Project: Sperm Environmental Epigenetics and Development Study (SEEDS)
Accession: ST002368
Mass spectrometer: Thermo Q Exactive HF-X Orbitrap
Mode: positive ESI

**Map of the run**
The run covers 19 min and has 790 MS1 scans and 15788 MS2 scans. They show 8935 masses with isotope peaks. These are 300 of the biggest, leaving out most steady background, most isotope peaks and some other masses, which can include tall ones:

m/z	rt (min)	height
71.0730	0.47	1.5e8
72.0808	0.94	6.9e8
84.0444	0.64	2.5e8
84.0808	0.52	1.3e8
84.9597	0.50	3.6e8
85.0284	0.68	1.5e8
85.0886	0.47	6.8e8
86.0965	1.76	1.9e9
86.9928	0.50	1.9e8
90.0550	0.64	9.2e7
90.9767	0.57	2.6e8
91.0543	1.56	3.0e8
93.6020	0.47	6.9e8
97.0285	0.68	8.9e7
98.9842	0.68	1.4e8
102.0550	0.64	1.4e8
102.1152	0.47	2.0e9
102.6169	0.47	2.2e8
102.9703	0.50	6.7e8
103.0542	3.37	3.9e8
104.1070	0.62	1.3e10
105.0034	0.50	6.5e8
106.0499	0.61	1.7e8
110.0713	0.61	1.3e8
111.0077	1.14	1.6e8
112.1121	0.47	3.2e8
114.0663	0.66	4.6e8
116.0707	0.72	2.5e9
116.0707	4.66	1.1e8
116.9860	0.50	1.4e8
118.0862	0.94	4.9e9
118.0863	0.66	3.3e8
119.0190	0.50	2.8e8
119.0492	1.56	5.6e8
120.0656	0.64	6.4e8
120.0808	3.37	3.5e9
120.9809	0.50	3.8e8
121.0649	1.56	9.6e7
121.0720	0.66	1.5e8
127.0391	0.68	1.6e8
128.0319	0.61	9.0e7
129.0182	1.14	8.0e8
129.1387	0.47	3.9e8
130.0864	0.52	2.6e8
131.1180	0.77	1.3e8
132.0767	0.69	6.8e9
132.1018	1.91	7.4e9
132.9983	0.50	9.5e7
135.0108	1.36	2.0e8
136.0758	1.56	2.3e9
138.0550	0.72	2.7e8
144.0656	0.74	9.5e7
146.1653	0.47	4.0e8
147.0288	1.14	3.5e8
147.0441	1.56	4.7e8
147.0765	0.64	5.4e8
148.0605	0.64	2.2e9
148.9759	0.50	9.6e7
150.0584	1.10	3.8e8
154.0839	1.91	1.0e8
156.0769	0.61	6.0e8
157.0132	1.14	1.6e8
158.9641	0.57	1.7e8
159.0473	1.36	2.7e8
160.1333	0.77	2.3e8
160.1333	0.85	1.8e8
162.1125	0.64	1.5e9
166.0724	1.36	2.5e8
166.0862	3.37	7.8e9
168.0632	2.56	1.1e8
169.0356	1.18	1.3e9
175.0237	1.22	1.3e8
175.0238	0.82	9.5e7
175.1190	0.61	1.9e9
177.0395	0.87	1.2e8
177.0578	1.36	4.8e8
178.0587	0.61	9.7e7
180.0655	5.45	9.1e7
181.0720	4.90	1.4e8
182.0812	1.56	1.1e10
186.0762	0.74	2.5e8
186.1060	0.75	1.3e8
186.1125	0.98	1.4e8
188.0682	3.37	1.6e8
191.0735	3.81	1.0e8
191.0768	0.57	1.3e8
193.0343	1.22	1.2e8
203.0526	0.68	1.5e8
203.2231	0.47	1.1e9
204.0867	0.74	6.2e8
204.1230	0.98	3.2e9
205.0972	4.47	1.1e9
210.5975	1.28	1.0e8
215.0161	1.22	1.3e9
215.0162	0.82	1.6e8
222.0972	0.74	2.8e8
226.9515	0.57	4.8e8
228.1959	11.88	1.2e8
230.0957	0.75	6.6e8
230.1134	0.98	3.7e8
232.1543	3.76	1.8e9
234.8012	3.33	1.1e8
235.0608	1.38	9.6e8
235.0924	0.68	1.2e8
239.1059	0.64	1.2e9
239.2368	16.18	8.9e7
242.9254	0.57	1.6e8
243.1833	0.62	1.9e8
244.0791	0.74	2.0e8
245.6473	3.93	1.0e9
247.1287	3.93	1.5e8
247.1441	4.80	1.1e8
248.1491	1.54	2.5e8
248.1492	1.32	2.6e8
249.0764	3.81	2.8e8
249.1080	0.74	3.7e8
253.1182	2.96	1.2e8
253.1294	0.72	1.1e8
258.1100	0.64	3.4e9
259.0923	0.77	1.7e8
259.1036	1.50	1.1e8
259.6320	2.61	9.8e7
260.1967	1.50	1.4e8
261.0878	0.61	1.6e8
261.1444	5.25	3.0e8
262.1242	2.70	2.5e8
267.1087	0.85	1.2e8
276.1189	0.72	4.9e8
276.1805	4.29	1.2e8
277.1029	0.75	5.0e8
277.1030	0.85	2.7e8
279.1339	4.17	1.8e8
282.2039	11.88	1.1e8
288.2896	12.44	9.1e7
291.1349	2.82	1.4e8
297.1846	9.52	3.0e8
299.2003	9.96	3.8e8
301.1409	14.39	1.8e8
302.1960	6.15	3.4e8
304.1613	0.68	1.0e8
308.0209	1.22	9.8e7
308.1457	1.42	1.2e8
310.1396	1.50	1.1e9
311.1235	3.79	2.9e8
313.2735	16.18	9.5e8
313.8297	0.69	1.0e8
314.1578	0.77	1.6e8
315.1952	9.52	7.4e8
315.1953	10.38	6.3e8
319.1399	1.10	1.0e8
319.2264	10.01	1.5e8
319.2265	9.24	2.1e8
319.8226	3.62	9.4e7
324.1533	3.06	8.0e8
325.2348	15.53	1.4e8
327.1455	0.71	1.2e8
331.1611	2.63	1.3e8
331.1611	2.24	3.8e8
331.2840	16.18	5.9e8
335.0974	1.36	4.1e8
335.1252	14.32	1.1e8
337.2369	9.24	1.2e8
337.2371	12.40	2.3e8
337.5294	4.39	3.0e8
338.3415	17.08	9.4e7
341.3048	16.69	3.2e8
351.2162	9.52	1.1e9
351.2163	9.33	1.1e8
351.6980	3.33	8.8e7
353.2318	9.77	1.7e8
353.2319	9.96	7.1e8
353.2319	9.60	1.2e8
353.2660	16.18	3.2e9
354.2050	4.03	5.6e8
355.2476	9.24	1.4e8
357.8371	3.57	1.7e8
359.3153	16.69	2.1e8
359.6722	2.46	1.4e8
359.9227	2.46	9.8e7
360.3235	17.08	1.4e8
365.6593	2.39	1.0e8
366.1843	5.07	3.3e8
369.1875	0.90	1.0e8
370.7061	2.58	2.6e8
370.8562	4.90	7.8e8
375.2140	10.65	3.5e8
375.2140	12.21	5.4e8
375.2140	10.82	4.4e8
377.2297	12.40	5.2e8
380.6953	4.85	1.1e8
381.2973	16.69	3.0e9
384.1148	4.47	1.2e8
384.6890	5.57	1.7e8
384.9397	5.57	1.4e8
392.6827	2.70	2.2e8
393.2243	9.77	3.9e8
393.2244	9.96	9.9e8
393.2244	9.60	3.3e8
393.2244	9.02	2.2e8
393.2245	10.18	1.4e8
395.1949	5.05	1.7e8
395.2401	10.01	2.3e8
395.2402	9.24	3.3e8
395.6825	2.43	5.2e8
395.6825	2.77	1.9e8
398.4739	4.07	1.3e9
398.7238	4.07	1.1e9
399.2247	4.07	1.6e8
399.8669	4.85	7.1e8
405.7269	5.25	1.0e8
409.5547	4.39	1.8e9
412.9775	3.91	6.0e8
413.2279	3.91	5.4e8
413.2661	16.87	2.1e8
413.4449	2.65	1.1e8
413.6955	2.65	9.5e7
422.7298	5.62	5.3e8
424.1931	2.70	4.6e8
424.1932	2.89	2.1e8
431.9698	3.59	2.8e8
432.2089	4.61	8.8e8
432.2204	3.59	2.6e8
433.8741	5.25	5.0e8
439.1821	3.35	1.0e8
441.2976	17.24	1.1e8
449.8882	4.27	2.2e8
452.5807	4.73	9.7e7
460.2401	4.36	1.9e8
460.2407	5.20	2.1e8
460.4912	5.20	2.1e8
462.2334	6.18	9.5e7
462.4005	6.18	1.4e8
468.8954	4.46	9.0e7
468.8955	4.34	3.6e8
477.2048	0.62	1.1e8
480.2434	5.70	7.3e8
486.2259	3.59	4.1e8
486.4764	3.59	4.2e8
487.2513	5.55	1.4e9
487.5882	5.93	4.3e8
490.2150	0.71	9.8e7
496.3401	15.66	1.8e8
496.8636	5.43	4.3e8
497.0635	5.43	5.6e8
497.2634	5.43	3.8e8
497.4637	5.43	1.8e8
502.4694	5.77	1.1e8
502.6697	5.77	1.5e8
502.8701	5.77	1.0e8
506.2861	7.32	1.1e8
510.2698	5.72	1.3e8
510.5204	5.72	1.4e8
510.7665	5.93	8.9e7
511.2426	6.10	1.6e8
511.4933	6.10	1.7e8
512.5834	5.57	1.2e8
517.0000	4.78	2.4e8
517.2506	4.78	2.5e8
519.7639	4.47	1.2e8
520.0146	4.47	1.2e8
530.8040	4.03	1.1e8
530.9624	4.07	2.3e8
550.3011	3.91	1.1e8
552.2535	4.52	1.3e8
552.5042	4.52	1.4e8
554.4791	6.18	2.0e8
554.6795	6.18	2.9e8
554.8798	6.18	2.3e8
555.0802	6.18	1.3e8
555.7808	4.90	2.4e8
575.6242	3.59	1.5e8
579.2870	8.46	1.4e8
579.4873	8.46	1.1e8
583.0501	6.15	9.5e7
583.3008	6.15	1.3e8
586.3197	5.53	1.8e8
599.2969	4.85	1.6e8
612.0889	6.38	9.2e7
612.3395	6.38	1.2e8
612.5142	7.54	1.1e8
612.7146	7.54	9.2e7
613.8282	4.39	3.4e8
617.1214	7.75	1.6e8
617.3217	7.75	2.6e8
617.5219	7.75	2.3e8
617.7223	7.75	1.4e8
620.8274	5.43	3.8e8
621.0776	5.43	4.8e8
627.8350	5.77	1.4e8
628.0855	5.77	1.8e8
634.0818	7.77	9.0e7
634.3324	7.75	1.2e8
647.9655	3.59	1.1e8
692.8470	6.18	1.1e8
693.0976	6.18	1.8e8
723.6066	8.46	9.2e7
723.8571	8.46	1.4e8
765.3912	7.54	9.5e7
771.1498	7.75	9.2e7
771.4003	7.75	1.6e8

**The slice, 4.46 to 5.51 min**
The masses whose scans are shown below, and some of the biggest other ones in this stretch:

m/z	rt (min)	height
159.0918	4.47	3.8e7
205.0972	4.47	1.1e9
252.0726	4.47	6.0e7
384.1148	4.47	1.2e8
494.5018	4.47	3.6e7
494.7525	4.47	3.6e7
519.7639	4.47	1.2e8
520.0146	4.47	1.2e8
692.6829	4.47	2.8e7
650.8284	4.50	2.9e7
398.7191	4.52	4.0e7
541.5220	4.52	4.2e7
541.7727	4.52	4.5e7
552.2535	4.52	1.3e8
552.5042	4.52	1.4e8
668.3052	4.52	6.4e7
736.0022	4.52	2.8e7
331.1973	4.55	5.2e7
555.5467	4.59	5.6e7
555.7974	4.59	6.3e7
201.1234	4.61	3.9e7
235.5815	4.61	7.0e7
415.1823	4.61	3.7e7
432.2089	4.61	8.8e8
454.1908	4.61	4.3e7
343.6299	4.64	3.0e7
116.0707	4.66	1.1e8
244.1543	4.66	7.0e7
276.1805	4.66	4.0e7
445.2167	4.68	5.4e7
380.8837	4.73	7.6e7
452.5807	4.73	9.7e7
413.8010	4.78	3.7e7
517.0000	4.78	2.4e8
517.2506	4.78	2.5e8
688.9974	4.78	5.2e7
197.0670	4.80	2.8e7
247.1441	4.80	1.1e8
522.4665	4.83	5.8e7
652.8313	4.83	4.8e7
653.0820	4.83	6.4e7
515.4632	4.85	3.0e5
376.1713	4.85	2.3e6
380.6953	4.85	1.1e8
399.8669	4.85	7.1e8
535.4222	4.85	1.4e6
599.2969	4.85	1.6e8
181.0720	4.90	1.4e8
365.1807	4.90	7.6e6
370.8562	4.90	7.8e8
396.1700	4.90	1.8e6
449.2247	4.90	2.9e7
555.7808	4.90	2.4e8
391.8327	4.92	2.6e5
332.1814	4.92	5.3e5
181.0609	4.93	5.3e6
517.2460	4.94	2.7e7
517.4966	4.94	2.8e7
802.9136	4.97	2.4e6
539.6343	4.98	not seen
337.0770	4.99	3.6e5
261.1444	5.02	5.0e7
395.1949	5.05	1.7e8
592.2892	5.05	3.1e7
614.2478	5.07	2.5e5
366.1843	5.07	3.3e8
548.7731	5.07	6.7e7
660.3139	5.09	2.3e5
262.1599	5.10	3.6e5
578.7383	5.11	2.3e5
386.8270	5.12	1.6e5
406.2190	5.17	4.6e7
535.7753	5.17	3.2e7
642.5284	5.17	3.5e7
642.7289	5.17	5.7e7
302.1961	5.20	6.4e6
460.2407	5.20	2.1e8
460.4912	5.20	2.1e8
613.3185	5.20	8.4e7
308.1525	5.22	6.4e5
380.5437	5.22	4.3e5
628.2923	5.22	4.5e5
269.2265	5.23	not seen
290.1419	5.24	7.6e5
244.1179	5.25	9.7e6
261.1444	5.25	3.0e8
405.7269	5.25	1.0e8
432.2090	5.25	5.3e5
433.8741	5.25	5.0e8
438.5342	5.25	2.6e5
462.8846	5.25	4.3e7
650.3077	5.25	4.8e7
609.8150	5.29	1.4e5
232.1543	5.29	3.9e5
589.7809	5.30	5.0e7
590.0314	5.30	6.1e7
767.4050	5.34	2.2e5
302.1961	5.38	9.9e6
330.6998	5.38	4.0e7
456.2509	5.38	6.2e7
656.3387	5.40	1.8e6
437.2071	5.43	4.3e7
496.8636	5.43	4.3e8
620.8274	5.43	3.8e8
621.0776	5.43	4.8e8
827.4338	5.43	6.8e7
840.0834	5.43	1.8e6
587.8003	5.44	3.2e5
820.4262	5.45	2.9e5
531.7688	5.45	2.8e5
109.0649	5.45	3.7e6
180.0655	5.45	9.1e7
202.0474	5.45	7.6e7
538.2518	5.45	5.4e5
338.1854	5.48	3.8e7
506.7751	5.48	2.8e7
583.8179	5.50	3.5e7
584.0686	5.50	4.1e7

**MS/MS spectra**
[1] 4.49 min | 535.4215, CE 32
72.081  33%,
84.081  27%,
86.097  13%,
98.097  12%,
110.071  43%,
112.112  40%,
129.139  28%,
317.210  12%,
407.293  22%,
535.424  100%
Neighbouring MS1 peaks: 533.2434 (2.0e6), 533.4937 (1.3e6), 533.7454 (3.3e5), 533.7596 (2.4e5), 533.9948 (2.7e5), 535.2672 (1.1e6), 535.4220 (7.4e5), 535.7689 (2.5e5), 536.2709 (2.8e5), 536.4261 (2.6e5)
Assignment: Ion formula probably C30H55N4O4+. (p = 0.81) The spectrum may be mixed.
Peaks: 72.081 C4H10N+; 84.081 C5H10N+; 86.097 C5H12N+; 98.097 C6H12N+; 110.071 C5H8N3+; 112.112 C7H14N+; 129.139 C7H17N2+; 317.210 C18H27N3O2+•; 535.424 precursor

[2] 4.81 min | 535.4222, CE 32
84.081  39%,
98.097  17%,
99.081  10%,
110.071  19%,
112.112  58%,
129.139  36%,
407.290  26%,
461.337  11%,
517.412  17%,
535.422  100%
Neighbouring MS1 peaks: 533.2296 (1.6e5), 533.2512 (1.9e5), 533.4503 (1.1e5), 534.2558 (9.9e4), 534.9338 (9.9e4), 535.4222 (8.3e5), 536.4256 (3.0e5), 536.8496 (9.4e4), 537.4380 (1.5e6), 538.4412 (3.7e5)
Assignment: Ion formula probably C30H55N4O4+. (p = 0.81).
Peaks: 84.081 C5H10N+; 98.097 C6H12N+; 99.081 C6H11O+; 110.071 C5H8N3+; 112.112 C7H14N+; 129.139 C7H17N2+; 407.290 C23H39N2O4+; 461.337 C27H45N2O4+ (C3H10N2 lost); 517.412 C30H53N4O3+ (H2O lost); 535.422 precursor

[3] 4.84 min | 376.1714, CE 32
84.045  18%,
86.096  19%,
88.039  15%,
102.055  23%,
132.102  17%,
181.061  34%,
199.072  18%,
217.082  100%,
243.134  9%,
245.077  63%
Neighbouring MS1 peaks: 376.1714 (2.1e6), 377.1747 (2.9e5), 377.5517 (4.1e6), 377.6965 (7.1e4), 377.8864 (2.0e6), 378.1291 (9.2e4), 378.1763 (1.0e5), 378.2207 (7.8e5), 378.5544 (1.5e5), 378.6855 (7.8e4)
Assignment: Ion C15H26N3O8+, likely [M+H]+ of C15H25N3O8; structure open. (p = 0.99). Likely class: Polypeptides.
Peaks: 84.045 C4H6NO+; 86.096 C5H12N+; 88.039 C3H6NO2+; 102.055 C4H8NO2+; 132.102 C6H14NO2+; 181.061 C8H9N2O3+; 199.072 C8H11N2O4+; 217.082 C8H13N2O5+; 243.134 C11H19N2O4+; 245.077 C9H13N2O6+
Chance of each structure for C15H25N3O8 [M+H]+: Asp-Glu-Leu, CC(C)CC(NC(=O)C(CCC(=O)O)NC(=O)C(N)CC(=O)O)C(=O)O, p=10%; Asp-Glu-Ile, CCC(C)C(NC(=O)C(CCC(=O)O)NC(=O)C(N)CC(=O)O)C(=O)O, p=7%; Glu-Asp-Ile, CCC(C)C(NC(=O)C(CC(=O)O)NC(=O)C(N)CCC(=O)O)C(=O)O, p=4%; not listed, p=79%

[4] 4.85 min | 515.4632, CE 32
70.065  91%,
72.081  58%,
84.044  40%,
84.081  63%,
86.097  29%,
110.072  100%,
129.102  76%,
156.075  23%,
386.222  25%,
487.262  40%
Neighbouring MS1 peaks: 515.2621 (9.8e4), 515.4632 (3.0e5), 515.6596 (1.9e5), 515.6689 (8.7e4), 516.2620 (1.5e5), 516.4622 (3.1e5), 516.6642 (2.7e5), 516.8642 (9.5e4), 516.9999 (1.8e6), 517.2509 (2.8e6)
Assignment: Low-mass fragments fit 129.102 C6H13N2O+, 110.072 C5H8N3+, 86.097 C5H12N+, 84.081 C5H10N+, 84.044 C4H6NO+, 72.081 C4H10N+, 70.065 C4H8N+. The spectrum may be mixed.

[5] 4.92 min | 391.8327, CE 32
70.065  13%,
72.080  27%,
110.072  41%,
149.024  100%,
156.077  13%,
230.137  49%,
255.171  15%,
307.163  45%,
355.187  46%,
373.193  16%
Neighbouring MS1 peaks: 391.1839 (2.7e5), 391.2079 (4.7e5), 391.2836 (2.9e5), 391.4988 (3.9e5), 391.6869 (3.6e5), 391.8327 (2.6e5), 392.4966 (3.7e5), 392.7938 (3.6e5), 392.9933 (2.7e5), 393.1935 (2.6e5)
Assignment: Low-mass fragments fit 110.072 C5H8N3+, 72.080 C4H10N+, 70.065 C4H8N+. The spectrum may be mixed.

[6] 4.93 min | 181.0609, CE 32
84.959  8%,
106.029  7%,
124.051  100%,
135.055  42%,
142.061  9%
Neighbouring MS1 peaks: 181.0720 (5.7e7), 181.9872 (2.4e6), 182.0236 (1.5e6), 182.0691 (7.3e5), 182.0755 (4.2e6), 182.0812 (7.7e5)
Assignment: Losses from the precursor: CH2O2 to 135.055. The spectrum may be mixed.

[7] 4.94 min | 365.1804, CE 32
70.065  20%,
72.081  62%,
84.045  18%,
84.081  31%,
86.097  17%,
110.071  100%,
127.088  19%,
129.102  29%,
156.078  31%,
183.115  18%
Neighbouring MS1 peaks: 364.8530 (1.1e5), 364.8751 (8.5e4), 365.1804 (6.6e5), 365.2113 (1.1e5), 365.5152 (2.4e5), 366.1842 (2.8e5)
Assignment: Low-mass fragments fit 129.102 C6H13N2O+, 110.071 C5H8N3+, 86.097 C5H12N+, 84.081 C5H10N+, 84.045 C4H6NO+, 72.081 C4H10N+, 70.065 C4H8N+.

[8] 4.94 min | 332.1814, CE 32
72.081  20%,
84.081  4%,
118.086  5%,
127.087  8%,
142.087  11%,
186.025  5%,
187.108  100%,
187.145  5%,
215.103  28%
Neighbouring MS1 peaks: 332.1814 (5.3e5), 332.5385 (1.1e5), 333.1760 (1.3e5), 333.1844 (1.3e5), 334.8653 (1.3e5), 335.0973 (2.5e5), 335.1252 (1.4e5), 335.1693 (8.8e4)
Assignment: Tentatively Asp-Val-Val, CC(C)C(NC(=O)C(NC(=O)C(N)CC(=O)O)C(C)C)C(=O)O or a related isomer (C14H25N3O6, [M+H]+). (p = 0.63). Likely class: Polypeptides.
Peaks: 72.081 C4H10N+; 84.081 C5H10N+; 118.086 C5H12NO2+; 127.087 C6H11N2O+; 142.087 C7H12NO2+; 187.108 C8H15N2O3+; 187.145 C9H19N2O2+; 215.103 C9H15N2O4+

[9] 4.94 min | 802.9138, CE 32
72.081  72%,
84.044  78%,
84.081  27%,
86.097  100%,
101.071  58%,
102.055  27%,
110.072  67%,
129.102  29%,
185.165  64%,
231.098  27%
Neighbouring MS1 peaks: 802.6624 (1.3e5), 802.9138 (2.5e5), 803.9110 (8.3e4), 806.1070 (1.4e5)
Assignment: Low-mass fragments fit 129.102 C6H13N2O+, 110.072 C5H8N3+, 102.055 C4H8NO2+, 101.071 C4H9N2O+, 86.097 C5H12N+, 84.081 C5H10N+, 84.044 C4H6NO+, 72.081 C4H10N+.

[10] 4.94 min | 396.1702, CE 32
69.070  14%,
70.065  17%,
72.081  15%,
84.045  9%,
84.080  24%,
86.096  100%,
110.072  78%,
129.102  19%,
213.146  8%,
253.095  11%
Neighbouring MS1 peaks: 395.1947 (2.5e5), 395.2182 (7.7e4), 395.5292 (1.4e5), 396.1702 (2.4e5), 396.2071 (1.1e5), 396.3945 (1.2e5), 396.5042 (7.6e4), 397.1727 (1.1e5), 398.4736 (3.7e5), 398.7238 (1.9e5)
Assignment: Candidate ion formulas, none certain: C25H22N3O2+, score 0.84. Top candidate: [M+H]+ of C25H21N3O2. If C25H22N3O2+: fragment formulas: 110.072 C5H8N3+, 86.096 C5H12N+, 84.080 C5H10N+, 84.045 C4H6NO+, 72.081 C4H10N+, 70.065 C4H8N+, 69.070 C5H9+. The spectrum may be mixed.

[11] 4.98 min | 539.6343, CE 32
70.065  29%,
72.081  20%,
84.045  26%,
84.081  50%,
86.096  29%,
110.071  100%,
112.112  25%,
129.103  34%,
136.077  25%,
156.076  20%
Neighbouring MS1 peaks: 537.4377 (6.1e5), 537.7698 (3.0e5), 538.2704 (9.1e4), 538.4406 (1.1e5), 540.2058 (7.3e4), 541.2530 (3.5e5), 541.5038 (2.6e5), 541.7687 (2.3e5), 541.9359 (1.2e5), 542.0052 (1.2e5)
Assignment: Low-mass fragments fit 129.103 C6H13N2O+, 112.112 C7H14N+, 110.071 C5H8N3+, 86.096 C5H12N+, 84.081 C5H10N+, 84.045 C4H6NO+, 72.081 C4H10N+, 70.065 C4H8N+.

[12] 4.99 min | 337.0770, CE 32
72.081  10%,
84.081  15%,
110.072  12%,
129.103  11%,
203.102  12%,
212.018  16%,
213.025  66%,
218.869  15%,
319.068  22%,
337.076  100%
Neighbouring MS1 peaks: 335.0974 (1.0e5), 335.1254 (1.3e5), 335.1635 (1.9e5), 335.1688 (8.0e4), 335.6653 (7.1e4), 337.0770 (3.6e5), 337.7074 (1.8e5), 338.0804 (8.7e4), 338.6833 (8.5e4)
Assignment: Losses from the precursor: H2O to 319.068. Low-mass fragments fit 129.103 C6H13N2O+, 110.072 C5H8N3+, 84.081 C5H10N+, 72.081 C4H10N+. Candidate ion formulas, none certain: C9H19N2NaO8P+, score 0.30.

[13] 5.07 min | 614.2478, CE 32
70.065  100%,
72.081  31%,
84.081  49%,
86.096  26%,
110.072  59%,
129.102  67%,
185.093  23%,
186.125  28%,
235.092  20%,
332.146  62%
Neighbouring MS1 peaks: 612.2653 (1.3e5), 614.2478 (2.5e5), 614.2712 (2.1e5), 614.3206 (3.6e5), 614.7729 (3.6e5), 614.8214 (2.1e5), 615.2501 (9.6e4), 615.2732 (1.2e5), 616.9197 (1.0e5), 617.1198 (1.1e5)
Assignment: Low-mass fragments fit 129.102 C6H13N2O+, 110.072 C5H8N3+, 86.096 C5H12N+, 84.081 C5H10N+, 72.081 C4H10N+, 70.065 C4H8N+. Candidate ion formulas, none certain: C32H37N3NaO8+, score 0.12. The spectrum may be mixed.

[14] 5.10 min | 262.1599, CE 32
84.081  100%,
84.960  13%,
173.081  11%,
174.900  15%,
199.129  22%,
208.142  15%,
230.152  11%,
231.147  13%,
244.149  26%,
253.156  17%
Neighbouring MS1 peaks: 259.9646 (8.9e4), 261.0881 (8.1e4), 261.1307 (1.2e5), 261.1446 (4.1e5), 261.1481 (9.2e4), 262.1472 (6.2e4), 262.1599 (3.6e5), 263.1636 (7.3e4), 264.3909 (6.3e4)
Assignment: Losses from the precursor: H2O to 244.149. Low-mass fragments fit 84.081 C5H10N+. Candidate ion formulas, none certain: C19H20N+, score 0.29.

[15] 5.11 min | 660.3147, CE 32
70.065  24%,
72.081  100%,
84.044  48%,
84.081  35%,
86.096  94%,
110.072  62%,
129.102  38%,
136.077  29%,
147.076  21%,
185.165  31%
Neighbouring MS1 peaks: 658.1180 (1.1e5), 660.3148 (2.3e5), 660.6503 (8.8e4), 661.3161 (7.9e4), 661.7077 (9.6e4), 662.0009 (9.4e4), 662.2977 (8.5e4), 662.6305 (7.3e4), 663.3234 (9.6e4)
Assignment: Low-mass fragments fit 147.076 C5H11N2O3+, 129.102 C6H13N2O+, 86.096 C5H12N+, 84.081 C5H10N+, 84.044 C4H6NO+, 72.081 C4H10N+, 70.065 C4H8N+.

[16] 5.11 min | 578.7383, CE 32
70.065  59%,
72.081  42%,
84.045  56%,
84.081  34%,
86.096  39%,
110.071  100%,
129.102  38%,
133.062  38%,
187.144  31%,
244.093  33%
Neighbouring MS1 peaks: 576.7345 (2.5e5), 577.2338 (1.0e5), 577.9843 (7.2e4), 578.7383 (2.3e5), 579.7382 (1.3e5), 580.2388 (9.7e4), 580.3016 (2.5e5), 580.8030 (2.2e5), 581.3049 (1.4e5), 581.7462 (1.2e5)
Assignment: Low-mass fragments fit 129.102 C6H13N2O+, 110.071 C5H8N3+, 84.081 C5H10N+, 84.045 C4H6NO+, 72.081 C4H10N+, 70.065 C4H8N+.

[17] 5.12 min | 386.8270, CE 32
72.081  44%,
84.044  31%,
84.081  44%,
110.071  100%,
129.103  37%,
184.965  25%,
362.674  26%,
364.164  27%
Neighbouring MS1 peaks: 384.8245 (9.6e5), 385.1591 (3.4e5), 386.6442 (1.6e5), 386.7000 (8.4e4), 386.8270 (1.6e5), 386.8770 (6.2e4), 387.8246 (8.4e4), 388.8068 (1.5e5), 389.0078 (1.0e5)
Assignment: Low-mass fragments fit 129.103 C6H13N2O+, 110.071 C5H8N3+, 84.081 C5H10N+, 84.044 C4H6NO+, 72.081 C4H10N+. The spectrum may be mixed.

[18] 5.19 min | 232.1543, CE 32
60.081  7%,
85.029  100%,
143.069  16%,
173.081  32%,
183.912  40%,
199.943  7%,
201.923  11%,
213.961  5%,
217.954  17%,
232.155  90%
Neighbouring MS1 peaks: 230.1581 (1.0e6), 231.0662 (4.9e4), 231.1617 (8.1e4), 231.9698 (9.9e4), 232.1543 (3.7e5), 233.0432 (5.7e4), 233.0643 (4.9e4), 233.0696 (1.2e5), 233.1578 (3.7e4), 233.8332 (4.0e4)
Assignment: CAR 4:0, C11H21NO4, [M+H]+; acylcarnitine by its class-specific fragments. The spectrum gives chain length, not branching or attachment site.
Peaks: 60.081 C3H10N+; 85.029 C4H5O2+; 173.081 C8H13O4+ (C3H9N lost); 232.155 precursor

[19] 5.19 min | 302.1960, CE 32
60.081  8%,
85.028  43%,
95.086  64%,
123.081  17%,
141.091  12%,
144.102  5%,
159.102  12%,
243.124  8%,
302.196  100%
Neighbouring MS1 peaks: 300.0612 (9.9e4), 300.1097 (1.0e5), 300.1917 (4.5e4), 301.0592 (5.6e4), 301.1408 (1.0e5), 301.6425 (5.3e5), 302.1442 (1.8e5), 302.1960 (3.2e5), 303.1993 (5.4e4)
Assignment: Tentatively the lipid CAR 8:1;O (C15H27NO5, [M+H]+). (p = 0.54) The spectrum may be mixed.
Peaks: 60.081 C3H10N+; 85.028 C4H5O2+; 95.086 C7H11+; 123.081 C8H11O+; 141.091 C8H13O2+; 144.102 C7H14NO2+; 159.102 C8H15O3+; 243.124 C12H19O5+ (C3H9N lost); 302.196 precursor

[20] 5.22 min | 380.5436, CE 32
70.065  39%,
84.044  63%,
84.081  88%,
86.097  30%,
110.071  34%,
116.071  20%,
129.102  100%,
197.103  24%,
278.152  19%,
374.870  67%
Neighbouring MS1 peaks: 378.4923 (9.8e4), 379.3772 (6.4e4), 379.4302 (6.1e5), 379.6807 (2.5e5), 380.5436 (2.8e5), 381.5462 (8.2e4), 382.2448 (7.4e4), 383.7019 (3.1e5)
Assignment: Low-mass fragments fit 129.102 C6H13N2O+, 116.071 C5H10NO2+, 110.071 C5H8N3+, 86.097 C5H12N+, 84.081 C5H10N+, 84.044 C4H6NO+, 70.065 C4H8N+.

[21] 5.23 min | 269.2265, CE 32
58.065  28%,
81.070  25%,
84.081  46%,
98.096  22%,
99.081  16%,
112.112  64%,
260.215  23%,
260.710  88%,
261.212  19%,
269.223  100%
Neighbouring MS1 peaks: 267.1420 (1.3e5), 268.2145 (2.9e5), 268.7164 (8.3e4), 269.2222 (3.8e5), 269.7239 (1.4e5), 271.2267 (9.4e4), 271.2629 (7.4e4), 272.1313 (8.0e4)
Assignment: Low-mass fragments fit 81.070 C6H9+, 58.065 C3H8N+.

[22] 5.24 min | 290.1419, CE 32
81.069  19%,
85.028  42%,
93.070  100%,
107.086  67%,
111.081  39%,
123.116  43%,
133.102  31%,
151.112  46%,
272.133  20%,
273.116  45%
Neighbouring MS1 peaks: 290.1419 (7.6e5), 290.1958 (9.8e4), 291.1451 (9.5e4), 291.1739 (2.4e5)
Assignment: Ion C13H24NO4S+, likely [M+H]+ of C13H23NO4S; structure open. (p = 0.83).
Peaks: 81.069 C6H9+; 85.028 C4H5O2+; 93.070 C7H9+; 107.086 C8H11+; 111.081 C7H11O+; 123.116 C9H15+; 133.102 C10H13+; 151.112 C10H15O+; 272.133 C13H22NO3S+ (H2O lost); 273.116 C13H21O4S+ (NH3 lost)

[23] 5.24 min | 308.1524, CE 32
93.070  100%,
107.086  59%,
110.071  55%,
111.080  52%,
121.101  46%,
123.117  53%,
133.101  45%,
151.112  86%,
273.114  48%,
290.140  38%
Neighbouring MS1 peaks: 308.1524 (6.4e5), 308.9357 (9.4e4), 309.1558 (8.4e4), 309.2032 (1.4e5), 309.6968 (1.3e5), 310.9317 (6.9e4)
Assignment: Ion formula probably C13H26NO5S+. This ion alone may not settle the call. (p = 0.90).
Peaks: 93.070 C7H9+; 107.086 C8H11+; 111.080 C7H11O+; 121.101 C9H13+; 123.117 C9H15+; 133.101 C10H13+; 151.112 C10H15O+

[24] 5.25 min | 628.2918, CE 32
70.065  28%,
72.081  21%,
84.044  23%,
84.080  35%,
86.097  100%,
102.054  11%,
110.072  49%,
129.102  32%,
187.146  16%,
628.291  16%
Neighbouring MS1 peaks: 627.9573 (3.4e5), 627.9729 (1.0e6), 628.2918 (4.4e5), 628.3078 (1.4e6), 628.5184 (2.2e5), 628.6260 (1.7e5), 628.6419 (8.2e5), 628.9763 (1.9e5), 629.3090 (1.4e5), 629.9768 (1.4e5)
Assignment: Low-mass fragments fit 129.102 C6H13N2O+, 110.072 C5H8N3+, 102.054 C4H8NO2+, 86.097 C5H12N+, 84.080 C5H10N+, 84.044 C4H6NO+, 72.081 C4H10N+, 70.065 C4H8N+. Candidate ion formulas, none certain: C24H43N7NaO11+, score 0.10. The spectrum may be mixed.

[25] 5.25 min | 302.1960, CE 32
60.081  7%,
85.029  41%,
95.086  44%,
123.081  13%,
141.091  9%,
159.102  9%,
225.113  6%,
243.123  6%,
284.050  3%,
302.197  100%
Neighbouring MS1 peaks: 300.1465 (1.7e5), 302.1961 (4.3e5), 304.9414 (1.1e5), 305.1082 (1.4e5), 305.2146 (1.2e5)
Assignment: Fragments are those of a acylcarnitine. Mass fits CAR 8:1;O, C15H27NO5, as [M+H]+.
Peaks: 60.081 C3H10N+; 85.029 C4H5O2+; 95.086 C7H11+; 123.081 C8H11O+; 141.091 C8H13O2+; 159.102 C8H15O3+; 225.113 C12H17O4+; 243.123 C12H19O5+ (C3H9N lost); 302.197 precursor

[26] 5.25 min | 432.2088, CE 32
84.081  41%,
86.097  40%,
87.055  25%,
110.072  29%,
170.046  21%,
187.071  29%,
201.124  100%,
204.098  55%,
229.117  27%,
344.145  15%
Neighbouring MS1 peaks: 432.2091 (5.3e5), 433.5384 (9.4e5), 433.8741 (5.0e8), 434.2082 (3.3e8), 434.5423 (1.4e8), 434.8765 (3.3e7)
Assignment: Ion C17H30N5O8+, likely [M+H]+ of C17H29N5O8; structure open. (p = 0.99). Likely class: Polypeptides.
Peaks: 84.081 C5H10N+; 86.097 C5H12N+; 87.055 C3H7N2O+; 110.072 C5H8N3+; 187.071 C7H11N2O4+; 201.124 C9H17N2O3+; 204.098 C7H14N3O4+; 229.117 C8H15N5O3+•; 344.145 C14H22N3O7+ (C3H8N2O lost)

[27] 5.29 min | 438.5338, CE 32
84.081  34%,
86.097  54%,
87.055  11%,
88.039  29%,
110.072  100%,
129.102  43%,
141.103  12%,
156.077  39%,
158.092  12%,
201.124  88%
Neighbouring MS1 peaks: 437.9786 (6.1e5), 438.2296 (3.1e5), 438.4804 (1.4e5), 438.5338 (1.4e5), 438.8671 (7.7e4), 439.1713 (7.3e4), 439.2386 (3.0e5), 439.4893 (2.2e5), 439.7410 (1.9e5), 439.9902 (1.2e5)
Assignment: Low-mass fragments fit 158.092 C6H12N3O2+, 129.102 C6H13N2O+, 110.072 C5H8N3+, 88.039 C3H6NO2+, 87.055 C3H7N2O+, 86.097 C5H12N+, 84.081 C5H10N+. The spectrum may be mixed.

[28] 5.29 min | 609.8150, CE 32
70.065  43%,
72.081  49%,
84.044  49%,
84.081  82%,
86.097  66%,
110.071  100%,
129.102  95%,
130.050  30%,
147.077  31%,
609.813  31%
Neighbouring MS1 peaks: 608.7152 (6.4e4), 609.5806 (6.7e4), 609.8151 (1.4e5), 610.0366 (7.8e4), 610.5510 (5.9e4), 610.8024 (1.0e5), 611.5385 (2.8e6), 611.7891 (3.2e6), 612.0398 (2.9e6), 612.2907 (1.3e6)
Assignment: Low-mass fragments fit 147.077 C5H11N2O3+, 130.050 C5H8NO3+, 129.102 C6H13N2O+, 110.071 C5H8N3+, 86.097 C5H12N+, 84.081 C5H10N+, 84.044 C4H6NO+, 72.081 C4H10N+, 70.065 C4H8N+. The spectrum may be mixed.

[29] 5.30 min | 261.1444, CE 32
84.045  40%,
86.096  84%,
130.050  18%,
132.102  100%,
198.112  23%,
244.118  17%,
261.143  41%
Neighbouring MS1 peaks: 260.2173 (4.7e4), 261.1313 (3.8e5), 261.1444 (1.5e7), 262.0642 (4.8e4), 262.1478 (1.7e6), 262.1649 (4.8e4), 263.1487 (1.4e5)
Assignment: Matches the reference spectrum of gamma-Glutamylleucine. Formula C11H20N2O5, ion [M+H]+, structure CC(C)CC(N=C(O)CCC(N)C(=O)O)C(=O)O. Isomers are not excluded.
Peaks: 84.045 C4H6NO+; 86.096 C5H12N+; 130.050 C5H8NO3+; 132.102 C6H14NO2+; 198.112 C10H16NO3+ (CH5NO2 lost); 244.118 C11H18NO5+ (NH3 lost); 261.143 precursor

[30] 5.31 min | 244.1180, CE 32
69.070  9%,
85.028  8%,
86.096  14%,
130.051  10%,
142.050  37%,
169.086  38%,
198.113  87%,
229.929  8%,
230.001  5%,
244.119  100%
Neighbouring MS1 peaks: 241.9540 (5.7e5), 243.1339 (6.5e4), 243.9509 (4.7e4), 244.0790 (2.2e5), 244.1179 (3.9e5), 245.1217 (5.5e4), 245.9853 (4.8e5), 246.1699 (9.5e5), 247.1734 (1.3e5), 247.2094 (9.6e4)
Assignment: Elutes with scan 29, and the two masses fit one molecule, C11H20N2O5, as [M+H]+ there and [M+H-NH3]+ here. The ion is then C11H18NO5+.
Peaks: 69.070 C5H9+; 85.028 C4H5O2+; 86.096 C5H12N+; 130.051 C5H8NO3+; 142.050 C6H8NO3+; 169.086 C9H13O3+ (C2H5NO2 lost); 198.113 C10H16NO3+ (CH2O2 lost); 244.119 precursor

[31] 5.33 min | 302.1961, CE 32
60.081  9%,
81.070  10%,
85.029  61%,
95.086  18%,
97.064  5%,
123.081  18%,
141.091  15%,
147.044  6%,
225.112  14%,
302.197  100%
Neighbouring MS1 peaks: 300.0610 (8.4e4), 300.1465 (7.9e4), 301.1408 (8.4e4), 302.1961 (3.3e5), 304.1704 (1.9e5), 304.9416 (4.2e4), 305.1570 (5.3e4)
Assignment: Fragments are those of a acylcarnitine. Mass fits CAR 8:1;O, C15H27NO5, as [M+H]+.
Peaks: 60.081 C3H10N+; 81.070 C6H9+; 85.029 C4H5O2+; 95.086 C7H11+; 97.064 C6H9O+; 123.081 C8H11O+; 141.091 C8H13O2+; 147.044 C9H7O2+; 225.112 C12H17O4+; 302.197 precursor

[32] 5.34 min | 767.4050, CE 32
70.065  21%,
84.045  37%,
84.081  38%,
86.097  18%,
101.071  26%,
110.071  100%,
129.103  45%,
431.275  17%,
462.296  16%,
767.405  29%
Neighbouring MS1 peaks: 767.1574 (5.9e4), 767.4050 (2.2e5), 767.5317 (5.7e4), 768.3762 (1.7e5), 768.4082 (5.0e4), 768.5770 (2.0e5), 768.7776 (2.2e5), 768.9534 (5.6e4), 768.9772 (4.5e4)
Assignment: Low-mass fragments fit 110.071 C5H8N3+, 101.071 C4H9N2O+, 86.097 C5H12N+, 84.081 C5H10N+, 84.045 C4H6NO+, 70.065 C4H8N+.

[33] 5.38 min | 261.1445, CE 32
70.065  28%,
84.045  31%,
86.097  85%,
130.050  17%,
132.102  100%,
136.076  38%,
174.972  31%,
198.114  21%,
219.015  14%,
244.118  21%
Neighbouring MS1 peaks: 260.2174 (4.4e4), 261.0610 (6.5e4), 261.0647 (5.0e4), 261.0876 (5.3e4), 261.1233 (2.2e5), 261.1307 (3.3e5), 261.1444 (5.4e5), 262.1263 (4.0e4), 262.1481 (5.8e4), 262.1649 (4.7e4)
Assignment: Ion formula C11H21N2O5+; adduct and structure open. (p = 1.00). Likely class: Carboxylic acids and derivatives.
Peaks: 70.065 C4H8N+; 84.045 C4H6NO+; 86.097 C5H12N+; 130.050 C5H8NO3+; 132.102 C6H14NO2+; 136.076 C8H10NO+; 244.118 C11H18NO5+ (NH3 lost)

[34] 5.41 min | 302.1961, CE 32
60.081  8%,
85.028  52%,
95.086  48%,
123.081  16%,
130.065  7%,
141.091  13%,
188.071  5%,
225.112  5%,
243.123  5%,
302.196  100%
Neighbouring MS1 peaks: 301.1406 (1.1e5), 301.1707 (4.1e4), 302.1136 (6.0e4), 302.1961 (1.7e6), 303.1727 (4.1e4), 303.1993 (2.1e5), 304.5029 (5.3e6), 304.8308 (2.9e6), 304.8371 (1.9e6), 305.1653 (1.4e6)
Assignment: [M+H]+ of CAR 8:1;O, C15H27NO5 (rule-based lipid annotation).
Peaks: 60.081 C3H10N+; 85.028 C4H5O2+; 95.086 C7H11+; 123.081 C8H11O+; 130.065 C9H8N+; 141.091 C8H13O2+; 225.112 C12H17O4+; 243.123 C12H19O5+ (C3H9N lost); 302.196 precursor

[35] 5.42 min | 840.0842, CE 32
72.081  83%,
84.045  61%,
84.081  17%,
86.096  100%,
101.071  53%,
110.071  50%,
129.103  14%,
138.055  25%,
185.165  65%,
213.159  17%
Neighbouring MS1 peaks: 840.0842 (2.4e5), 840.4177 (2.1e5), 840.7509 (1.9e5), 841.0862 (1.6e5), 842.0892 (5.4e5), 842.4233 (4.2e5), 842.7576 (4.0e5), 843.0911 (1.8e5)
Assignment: Low-mass fragments fit 129.103 C6H13N2O+, 110.071 C5H8N3+, 101.071 C4H9N2O+, 86.096 C5H12N+, 84.081 C5H10N+, 84.045 C4H6NO+, 72.081 C4H10N+. The spectrum may be mixed.

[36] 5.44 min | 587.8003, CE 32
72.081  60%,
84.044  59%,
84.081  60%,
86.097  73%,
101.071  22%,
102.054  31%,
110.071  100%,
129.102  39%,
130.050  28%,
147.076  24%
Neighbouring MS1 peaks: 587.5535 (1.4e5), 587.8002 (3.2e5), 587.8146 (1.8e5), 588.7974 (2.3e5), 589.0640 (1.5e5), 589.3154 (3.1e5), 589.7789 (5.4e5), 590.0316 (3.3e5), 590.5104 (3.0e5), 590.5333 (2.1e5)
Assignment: Low-mass fragments fit 130.050 C5H8NO3+, 129.102 C6H13N2O+, 110.071 C5H8N3+, 101.071 C4H9N2O+, 86.097 C5H12N+, 84.081 C5H10N+, 84.044 C4H6NO+, 72.081 C4H10N+.

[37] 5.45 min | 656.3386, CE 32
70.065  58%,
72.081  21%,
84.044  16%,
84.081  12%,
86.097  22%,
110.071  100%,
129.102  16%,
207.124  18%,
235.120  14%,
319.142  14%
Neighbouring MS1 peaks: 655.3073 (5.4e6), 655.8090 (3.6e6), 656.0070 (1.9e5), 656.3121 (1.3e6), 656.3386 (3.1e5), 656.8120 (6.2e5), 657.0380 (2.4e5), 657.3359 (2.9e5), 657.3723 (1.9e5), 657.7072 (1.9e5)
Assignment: Low-mass fragments fit 129.102 C6H13N2O+, 110.071 C5H8N3+, 86.097 C5H12N+, 84.081 C5H10N+, 84.044 C4H6NO+, 72.081 C4H10N+, 70.065 C4H8N+. The spectrum may be mixed.

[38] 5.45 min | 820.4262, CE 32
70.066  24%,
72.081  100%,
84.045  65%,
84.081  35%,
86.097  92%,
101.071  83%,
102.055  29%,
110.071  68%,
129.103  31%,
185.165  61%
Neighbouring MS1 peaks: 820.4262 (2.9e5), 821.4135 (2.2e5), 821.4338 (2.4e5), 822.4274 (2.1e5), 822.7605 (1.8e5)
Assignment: Low-mass fragments fit 110.071 C5H8N3+, 102.055 C4H8NO2+, 101.071 C4H9N2O+, 86.097 C5H12N+, 84.081 C5H10N+, 84.045 C4H6NO+, 72.081 C4H10N+, 70.066 C4H8N+.

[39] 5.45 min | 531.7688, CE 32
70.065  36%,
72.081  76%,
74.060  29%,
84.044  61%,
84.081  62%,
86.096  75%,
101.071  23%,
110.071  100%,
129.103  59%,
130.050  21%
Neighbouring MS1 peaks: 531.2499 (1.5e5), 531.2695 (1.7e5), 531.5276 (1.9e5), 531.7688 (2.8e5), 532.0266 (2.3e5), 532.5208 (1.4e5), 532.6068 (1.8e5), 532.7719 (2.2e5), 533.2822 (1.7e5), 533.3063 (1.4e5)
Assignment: Low-mass fragments fit 130.050 C5H8NO3+, 129.103 C6H13N2O+, 110.071 C5H8N3+, 101.071 C4H9N2O+, 86.096 C5H12N+, 84.081 C5H10N+, 84.044 C4H6NO+, 74.060 C3H8NO+, 72.081 C4H10N+, 70.065 C4H8N+. The spectrum may be mixed.

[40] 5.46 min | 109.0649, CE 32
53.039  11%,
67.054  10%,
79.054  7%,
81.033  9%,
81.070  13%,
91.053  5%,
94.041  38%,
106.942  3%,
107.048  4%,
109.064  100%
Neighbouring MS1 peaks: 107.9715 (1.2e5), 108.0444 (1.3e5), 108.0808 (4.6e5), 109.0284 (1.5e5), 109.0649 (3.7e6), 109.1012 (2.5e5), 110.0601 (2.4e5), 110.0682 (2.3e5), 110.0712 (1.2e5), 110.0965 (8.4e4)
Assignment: Ion C7H9O+, likely [M+H]+ of C7H8O; structure open. (p = 0.84).
Peaks: 53.039 C4H5+ (C3H4O lost); 67.054 C5H7+ (C2H2O lost); 79.054 C6H7+ (CH2O lost); 81.033 C5H5O+ (C2H4 lost); 81.070 C6H9+ (CO lost); 91.053 C7H7+ (H2O lost); 94.041 C6H6O+•; 109.064 precursor

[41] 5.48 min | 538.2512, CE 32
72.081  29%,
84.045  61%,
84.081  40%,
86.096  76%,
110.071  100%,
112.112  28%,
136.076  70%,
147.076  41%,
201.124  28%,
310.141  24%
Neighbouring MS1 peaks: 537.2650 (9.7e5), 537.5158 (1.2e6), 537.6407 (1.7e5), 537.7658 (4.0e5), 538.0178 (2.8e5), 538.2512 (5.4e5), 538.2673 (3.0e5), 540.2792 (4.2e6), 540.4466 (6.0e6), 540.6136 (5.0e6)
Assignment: Ion C24H36N5O9+, likely [M+H]+ of C24H35N5O9; structure open. (p = 0.73) The spectrum may be mixed.
Peaks: 72.081 C4H10N+; 84.045 C4H6NO+; 84.081 C5H10N+; 86.096 C5H12N+; 110.071 C5H8N3+; 112.112 C7H14N+; 136.076 C8H10NO+; 147.076 C5H11N2O3+; 201.124 C9H17N2O3+; 310.141 C16H22O6+•

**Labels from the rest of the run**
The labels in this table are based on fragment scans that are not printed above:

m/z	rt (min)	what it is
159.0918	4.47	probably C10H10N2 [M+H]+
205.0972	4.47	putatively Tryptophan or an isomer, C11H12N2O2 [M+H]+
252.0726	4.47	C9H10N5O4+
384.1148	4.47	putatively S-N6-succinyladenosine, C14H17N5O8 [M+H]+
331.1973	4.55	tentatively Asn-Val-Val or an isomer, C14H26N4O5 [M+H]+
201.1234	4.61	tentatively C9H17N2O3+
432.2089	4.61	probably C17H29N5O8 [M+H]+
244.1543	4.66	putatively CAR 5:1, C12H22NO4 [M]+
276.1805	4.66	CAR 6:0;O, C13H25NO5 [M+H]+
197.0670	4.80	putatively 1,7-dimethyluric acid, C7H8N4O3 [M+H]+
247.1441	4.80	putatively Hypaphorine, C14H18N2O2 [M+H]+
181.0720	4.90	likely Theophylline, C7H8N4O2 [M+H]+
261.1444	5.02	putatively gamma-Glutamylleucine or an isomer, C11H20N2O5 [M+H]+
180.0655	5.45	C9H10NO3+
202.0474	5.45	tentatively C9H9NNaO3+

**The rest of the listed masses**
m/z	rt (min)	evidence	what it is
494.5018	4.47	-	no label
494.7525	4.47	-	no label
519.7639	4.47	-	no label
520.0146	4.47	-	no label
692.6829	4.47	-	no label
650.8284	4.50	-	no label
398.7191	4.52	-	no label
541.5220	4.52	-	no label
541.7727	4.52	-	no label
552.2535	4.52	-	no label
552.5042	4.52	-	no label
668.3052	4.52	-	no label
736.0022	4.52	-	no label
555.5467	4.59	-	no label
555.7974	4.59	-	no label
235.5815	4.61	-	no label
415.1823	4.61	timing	probably [M+H-NH3]+ of the molecule that gives 432.2089 (C17H29N5O8)
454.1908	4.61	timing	probably [M+Na]+ of the molecule that gives 432.2089 (C17H29N5O8)
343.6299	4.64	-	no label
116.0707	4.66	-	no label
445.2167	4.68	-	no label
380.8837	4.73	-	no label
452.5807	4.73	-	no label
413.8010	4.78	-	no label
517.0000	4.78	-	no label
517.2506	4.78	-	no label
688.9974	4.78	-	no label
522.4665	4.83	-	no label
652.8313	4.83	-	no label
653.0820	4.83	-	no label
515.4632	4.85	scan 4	no label
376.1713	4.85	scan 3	probably C15H25N3O8 [M+H]+
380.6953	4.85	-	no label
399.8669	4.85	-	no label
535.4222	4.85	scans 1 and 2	tentatively C30H55N4O4+ (the spectrum may be mixed)
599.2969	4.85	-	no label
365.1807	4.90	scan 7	no label
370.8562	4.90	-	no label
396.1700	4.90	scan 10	no label
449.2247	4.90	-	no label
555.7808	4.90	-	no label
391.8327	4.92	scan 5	no label
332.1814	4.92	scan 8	tentatively Asp-Val-Val or an isomer, C14H25N3O6 [M+H]+
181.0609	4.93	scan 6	no label
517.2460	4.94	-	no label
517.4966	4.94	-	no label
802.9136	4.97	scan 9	no label
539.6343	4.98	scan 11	no label
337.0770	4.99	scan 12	no label
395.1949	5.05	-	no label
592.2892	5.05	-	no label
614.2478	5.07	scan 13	no label
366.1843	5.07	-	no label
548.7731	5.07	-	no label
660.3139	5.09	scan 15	no label
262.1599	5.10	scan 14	no label
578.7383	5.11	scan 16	no label
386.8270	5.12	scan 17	no label
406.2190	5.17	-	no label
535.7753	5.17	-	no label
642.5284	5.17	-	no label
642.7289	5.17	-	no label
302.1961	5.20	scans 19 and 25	CAR 8:1;O, C15H27NO5 [M+H]+
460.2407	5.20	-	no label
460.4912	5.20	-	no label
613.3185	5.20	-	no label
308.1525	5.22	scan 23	tentatively C13H26NO5S+
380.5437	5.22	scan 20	no label
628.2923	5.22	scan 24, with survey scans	probably an isotope peak of 627.9577
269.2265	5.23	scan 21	no label
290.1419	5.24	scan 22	probably C13H23NO4S [M+H]+
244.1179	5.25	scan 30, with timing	probably [M+H-NH3]+ of the molecule that gives 261.1444 (putatively gamma-Glutamylleucine or an isomer)
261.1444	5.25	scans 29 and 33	putatively gamma-Glutamylleucine or an isomer, C11H20N2O5 [M+H]+
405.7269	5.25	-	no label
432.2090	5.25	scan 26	probably C17H29N5O8 [M+H]+
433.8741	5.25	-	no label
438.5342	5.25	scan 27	no label
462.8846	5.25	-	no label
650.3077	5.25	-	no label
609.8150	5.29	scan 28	no label
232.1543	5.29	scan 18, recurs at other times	CAR 4:0, C11H21NO4 [M+H]+ (perhaps background, or a peak's tail)
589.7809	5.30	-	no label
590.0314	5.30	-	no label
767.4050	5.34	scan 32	no label
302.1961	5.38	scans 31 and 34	CAR 8:1;O, C15H27NO5 [M+H]+
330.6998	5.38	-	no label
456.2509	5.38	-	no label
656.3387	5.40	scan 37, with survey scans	probably an isotope peak of 656.0052
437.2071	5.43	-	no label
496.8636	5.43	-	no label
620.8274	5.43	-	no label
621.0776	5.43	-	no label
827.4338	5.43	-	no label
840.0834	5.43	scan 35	no label
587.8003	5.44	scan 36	no label
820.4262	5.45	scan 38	no label
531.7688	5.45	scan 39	no label
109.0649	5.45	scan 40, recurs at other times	probably C7H8O [M+H]+ (perhaps background, or a peak's tail)
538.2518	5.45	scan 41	probably C24H35N5O9 [M+H]+ (the spectrum may be mixed)
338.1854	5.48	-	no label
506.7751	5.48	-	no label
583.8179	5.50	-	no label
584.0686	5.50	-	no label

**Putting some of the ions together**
- At 4.61 min, 3 masses probably come from one molecule, C17H29N5O8: 432.2089 [M+H]+, 454.1908 [M+Na]+ and 415.1823 [M+H-NH3]+.
- At 5.25 min, 2 masses probably come from one molecule, putatively gamma-Glutamylleucine or an isomer (C11H20N2O5): 261.1444 [M+H]+ and 244.1179 [M+H-NH3]+.